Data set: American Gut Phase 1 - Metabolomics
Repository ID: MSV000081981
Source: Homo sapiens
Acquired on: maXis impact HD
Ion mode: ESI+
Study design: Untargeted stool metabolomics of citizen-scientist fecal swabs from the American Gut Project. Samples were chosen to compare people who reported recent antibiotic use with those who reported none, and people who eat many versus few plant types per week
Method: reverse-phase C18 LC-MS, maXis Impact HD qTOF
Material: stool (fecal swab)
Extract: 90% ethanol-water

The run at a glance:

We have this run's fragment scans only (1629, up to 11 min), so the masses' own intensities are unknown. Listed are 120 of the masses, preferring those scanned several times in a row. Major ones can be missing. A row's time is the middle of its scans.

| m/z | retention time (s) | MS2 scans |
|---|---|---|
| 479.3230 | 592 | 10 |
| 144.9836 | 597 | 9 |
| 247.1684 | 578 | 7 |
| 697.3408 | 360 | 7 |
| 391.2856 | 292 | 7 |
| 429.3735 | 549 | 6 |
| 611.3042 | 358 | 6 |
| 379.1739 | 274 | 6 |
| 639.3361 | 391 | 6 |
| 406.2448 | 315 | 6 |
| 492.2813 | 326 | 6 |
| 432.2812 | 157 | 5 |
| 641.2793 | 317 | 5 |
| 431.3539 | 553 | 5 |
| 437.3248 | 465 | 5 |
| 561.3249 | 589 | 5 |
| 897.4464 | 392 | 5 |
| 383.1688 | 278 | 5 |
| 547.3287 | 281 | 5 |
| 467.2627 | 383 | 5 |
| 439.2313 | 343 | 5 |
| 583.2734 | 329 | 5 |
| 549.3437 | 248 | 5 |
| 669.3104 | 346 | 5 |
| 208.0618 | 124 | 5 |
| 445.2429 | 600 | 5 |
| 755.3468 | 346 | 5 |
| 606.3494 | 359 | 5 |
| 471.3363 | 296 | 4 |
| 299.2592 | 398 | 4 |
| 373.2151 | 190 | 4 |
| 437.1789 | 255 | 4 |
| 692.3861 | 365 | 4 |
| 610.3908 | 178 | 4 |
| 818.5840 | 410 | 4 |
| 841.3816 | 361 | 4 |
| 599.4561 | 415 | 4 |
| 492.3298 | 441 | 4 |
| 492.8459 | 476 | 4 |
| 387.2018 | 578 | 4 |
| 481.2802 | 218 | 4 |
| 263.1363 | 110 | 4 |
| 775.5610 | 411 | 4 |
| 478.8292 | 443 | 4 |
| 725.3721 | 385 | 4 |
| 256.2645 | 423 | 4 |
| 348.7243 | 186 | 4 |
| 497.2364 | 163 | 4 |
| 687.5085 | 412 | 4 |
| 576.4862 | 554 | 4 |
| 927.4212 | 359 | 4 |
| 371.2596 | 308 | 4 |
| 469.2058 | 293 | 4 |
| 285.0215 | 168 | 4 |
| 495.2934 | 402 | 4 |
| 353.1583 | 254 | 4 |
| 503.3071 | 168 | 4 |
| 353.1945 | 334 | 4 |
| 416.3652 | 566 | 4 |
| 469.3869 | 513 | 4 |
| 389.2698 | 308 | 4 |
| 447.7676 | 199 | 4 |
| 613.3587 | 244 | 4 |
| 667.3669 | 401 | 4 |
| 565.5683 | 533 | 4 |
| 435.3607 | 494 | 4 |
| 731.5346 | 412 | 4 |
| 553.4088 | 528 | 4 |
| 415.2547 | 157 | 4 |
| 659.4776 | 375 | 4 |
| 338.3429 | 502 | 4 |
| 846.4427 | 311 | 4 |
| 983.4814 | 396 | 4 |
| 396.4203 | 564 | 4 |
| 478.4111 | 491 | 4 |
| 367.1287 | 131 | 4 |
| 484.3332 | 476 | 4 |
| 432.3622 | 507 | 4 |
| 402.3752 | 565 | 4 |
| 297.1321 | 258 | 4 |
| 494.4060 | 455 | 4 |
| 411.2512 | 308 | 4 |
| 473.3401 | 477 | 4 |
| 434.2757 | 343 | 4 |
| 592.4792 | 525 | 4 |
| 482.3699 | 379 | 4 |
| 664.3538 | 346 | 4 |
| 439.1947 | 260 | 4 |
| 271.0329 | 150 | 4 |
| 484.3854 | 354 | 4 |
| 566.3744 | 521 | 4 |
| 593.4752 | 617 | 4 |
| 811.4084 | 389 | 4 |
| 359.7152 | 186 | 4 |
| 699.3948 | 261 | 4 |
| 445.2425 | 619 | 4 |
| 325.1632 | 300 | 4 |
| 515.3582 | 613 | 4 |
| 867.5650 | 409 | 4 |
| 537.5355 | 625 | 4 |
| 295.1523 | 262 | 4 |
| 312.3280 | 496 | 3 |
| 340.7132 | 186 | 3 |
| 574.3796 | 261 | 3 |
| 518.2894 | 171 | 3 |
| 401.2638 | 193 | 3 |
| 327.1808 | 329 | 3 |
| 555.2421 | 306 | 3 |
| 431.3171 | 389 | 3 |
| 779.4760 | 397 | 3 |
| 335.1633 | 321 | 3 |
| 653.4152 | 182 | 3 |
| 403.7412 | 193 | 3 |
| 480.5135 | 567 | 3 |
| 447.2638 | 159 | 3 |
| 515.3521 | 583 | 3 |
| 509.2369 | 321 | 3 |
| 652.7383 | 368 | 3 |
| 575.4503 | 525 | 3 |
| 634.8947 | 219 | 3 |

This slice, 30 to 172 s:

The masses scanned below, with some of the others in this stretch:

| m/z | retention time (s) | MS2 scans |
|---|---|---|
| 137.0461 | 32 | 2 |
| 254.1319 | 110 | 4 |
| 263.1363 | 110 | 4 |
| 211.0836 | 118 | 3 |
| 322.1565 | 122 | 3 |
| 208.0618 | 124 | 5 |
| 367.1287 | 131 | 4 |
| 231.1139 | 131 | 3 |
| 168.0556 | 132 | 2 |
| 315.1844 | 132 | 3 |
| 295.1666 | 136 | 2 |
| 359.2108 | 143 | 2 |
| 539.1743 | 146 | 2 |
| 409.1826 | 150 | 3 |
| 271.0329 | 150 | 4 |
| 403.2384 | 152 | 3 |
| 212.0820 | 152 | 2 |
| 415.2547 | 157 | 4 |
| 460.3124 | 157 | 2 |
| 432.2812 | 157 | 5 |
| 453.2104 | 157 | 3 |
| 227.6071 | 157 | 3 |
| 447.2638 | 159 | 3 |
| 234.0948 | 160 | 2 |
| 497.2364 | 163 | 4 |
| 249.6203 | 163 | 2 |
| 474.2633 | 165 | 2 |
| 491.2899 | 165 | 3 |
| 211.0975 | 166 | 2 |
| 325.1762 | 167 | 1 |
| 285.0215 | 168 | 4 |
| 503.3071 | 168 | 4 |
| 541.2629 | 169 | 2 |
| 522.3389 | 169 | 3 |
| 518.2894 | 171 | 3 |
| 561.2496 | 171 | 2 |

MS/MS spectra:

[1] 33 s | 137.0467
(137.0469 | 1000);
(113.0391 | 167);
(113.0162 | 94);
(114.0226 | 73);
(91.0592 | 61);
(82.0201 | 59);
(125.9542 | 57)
Tentative composition C5H5N4O+. A better scan would help confirm this.

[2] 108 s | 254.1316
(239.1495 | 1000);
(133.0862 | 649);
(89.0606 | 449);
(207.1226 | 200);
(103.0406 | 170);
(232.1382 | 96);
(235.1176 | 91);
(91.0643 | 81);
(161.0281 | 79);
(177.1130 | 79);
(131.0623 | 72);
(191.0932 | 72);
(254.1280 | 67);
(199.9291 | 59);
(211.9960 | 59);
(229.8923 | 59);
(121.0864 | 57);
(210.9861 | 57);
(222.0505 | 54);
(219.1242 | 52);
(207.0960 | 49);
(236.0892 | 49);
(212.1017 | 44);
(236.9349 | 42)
Formula: undetermined. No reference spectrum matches.

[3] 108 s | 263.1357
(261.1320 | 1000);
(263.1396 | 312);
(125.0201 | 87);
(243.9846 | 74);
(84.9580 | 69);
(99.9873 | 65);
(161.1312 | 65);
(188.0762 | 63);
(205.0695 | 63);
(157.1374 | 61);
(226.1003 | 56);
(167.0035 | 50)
Tentative composition C12H20N2NaO3+. This ion alone may not settle the call.

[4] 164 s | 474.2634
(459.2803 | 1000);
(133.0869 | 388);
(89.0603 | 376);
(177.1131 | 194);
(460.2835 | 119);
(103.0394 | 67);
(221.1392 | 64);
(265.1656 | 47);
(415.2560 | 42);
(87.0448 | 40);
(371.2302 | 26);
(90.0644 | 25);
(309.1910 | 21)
Low-mass fragments fit 103.0394 C4H7O3+, 89.0603 C4H9O2+. Formula: undetermined. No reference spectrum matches.

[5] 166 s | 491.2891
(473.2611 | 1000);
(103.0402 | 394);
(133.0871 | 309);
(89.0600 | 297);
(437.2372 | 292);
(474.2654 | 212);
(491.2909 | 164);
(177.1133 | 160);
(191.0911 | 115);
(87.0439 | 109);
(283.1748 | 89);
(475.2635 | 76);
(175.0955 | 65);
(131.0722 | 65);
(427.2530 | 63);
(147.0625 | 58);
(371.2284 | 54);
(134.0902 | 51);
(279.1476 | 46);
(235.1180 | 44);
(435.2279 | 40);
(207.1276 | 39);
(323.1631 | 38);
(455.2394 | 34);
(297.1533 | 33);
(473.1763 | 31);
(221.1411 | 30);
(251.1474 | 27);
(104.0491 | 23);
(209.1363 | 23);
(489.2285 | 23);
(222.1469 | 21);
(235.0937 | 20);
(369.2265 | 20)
Tentative composition C28H44O5P+. This spectrum alone may not be enough to confirm it.

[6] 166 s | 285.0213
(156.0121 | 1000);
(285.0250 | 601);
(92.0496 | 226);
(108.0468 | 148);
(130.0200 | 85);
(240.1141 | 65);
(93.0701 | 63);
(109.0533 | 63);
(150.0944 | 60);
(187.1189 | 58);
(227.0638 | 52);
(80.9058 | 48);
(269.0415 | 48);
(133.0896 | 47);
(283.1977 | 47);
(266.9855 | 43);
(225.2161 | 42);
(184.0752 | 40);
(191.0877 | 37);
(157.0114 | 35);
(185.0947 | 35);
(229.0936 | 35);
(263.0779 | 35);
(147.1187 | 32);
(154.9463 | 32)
Tentative formulas, best first: C10H10ClN4O2S+ 0.18. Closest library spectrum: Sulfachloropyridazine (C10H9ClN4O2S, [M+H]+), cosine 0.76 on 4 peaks; too weak to name it.

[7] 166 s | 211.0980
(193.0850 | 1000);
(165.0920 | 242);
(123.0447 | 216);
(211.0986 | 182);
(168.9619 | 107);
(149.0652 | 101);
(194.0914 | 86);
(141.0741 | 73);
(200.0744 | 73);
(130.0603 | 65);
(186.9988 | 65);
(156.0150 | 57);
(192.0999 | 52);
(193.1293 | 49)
Neutral losses: CH2O2 to 165.0920. Low-mass fragments fit 123.0447 C7H7O2+. Formula: undetermined. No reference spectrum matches.

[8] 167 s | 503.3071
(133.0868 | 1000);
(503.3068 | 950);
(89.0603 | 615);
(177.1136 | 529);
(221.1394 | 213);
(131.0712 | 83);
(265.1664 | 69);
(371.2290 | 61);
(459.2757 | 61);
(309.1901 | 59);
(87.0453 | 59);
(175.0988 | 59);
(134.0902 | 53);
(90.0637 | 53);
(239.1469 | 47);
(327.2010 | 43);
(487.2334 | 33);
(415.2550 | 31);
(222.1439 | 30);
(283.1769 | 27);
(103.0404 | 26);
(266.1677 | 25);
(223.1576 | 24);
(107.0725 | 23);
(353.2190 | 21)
Ion formula C22H47O12+; adduct and structure open. A better scan would help confirm this.

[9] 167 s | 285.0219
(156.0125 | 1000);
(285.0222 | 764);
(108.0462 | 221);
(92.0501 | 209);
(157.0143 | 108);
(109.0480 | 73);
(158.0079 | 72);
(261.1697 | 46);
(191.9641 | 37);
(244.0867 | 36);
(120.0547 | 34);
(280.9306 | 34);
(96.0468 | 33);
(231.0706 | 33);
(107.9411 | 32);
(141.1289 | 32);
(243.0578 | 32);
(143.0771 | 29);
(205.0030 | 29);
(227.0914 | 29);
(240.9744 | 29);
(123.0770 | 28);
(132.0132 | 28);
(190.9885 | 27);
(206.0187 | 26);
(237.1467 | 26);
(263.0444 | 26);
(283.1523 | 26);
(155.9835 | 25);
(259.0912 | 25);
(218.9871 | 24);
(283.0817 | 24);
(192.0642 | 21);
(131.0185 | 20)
Ion formula C10H10ClN4O2S+; adduct and structure open. A better scan would help confirm this.

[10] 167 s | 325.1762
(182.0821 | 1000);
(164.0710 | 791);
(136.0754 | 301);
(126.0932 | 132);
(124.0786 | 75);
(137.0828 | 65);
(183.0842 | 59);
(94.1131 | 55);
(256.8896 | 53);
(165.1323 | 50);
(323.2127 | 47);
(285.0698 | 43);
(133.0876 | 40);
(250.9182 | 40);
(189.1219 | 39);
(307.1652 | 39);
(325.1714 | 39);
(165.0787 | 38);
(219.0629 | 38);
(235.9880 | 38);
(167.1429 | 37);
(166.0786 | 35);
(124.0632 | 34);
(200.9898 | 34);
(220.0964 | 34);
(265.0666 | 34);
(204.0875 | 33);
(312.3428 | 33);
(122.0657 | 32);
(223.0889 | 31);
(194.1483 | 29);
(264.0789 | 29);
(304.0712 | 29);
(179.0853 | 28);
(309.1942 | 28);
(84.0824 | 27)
Tentative composition C16H25N2O5+. A better scan would help confirm this.

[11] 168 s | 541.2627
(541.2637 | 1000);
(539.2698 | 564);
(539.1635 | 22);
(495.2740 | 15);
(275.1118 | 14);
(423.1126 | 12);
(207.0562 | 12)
Tentative composition C22H46KO12+. This ion alone may not settle the call.

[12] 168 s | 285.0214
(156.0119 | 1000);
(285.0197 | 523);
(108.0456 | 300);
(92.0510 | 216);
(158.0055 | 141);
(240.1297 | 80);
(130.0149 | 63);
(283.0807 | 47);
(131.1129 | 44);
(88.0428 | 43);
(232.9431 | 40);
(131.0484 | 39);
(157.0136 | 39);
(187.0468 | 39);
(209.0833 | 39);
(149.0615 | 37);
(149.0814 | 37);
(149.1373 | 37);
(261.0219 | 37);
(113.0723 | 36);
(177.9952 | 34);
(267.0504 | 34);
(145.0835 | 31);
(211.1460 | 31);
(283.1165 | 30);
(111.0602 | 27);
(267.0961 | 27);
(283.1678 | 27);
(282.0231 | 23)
Tentatively Sulfachloropyridazine, Nc1ccc(S(=O)(=O)Nc2ccc(Cl)nn2)cc1 (C10H9ClN4O2S, [M+H]+). Estimated probability 0.54. Likely class: Benzene and substituted derivatives. A better scan would help confirm this.
Chance of each structure for C10H9ClN4O2S [M+H]+: Sulfachloropyridazine, Nc1ccc(S(=O)(=O)Nc2ccc(Cl)nn2)cc1: 0.54; Sulfaclozine, Nc1ccc(S(=O)(=O)Nc2cncc(Cl)n2)cc1: 0.33; other: 0.13
Annotated peaks: 285.0197 C10H10ClN4O2S+ (precursor); 156.0119 C6H6NO2S+ (loss of C4H4ClN3)

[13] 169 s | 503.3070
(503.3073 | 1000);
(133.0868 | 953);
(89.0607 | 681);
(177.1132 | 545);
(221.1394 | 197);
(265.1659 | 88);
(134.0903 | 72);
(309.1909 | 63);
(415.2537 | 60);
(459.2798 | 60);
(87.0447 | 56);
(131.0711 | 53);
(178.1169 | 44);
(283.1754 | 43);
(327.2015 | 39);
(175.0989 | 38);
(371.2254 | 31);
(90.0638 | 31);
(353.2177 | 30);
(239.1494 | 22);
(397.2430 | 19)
Ion formula C22H47O12+; adduct and structure open. A better scan would help confirm this.

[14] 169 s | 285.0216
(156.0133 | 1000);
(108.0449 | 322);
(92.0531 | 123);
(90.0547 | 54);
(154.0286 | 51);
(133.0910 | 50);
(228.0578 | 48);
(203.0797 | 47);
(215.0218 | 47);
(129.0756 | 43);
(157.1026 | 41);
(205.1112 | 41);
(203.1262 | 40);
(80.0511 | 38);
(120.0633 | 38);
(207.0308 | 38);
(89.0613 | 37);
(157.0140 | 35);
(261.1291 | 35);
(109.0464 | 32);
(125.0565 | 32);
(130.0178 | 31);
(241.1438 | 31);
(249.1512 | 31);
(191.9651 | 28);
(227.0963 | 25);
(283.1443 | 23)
Ion formula C10H10ClN4O2S+; adduct and structure open. A better scan would help confirm this.

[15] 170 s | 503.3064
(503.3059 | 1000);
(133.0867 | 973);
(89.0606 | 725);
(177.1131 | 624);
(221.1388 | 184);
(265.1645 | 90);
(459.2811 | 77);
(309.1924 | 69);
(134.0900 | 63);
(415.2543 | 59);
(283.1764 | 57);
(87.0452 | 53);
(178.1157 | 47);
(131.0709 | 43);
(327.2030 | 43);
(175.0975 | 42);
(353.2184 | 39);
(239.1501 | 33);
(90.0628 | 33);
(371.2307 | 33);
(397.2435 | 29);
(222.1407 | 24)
Ion formula C22H47O12+; adduct and structure open. A better scan would help confirm this.

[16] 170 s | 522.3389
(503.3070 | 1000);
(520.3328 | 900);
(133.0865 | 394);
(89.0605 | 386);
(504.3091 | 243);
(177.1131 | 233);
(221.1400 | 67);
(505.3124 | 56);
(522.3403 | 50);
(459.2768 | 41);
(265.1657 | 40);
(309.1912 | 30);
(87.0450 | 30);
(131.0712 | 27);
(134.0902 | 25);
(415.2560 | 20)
Low-mass fragments fit 89.0605 C4H9O2+. Formula: undetermined. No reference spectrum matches.

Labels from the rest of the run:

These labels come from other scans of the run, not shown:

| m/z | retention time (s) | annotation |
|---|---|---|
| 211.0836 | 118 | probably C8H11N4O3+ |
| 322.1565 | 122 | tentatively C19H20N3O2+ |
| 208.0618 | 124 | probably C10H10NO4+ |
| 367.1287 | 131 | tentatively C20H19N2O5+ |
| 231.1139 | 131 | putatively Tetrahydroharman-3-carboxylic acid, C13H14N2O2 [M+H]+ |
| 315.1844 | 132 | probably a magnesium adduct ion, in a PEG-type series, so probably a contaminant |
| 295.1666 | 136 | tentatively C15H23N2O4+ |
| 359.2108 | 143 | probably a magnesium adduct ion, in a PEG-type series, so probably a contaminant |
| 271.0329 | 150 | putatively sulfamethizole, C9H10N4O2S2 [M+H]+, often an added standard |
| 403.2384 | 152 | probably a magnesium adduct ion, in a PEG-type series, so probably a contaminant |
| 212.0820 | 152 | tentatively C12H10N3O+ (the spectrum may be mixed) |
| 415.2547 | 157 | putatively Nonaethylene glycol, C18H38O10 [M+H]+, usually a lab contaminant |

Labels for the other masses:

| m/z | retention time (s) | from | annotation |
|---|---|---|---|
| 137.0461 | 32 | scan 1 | tentatively C5H5N4O+ |
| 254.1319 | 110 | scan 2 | unlabelled |
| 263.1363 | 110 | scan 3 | tentatively C12H20N2NaO3+ |
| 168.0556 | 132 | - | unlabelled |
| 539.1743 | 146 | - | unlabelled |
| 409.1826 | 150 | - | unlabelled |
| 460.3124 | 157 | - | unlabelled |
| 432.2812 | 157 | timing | probably [M+NH4]+ of the molecule that gives 415.2547 (putatively Nonaethylene glycol), usually a lab contaminant |
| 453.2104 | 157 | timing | probably [M+K]+ of the molecule that gives 415.2547 (putatively Nonaethylene glycol), usually a lab contaminant |
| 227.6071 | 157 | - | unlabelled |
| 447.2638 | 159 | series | probably an ethoxylated polymer, in a series with steps of C2H4O |
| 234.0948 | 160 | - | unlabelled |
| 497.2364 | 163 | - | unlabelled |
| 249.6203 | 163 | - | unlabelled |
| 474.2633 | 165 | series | probably an ethoxylated polymer, in a series with steps of C2H4O |
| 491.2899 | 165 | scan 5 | tentatively C28H44O5P+, in a PEG-type series, so probably a contaminant |
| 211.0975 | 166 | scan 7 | unlabelled |
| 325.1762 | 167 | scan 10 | tentatively C16H25N2O5+ |
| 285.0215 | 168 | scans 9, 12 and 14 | tentatively Sulfachloropyridazine, C10H9ClN4O2S [M+H]+, often an added standard |
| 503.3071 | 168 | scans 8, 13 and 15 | probably C22H47O12+ |
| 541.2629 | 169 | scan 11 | tentatively C22H46KO12+ |
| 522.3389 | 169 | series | probably an ethoxylated polymer, in a series with steps of C2H4O |
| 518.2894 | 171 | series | probably an ethoxylated polymer, in a series with steps of C2H4O |
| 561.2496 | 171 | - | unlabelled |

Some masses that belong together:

- At 157 s, 3 masses probably come from one molecule, putatively Nonaethylene glycol (C18H38O10), usually a lab contaminant: 415.2547 [M+H]+, 432.2812 [M+NH4]+ and 453.2104 [M+K]+.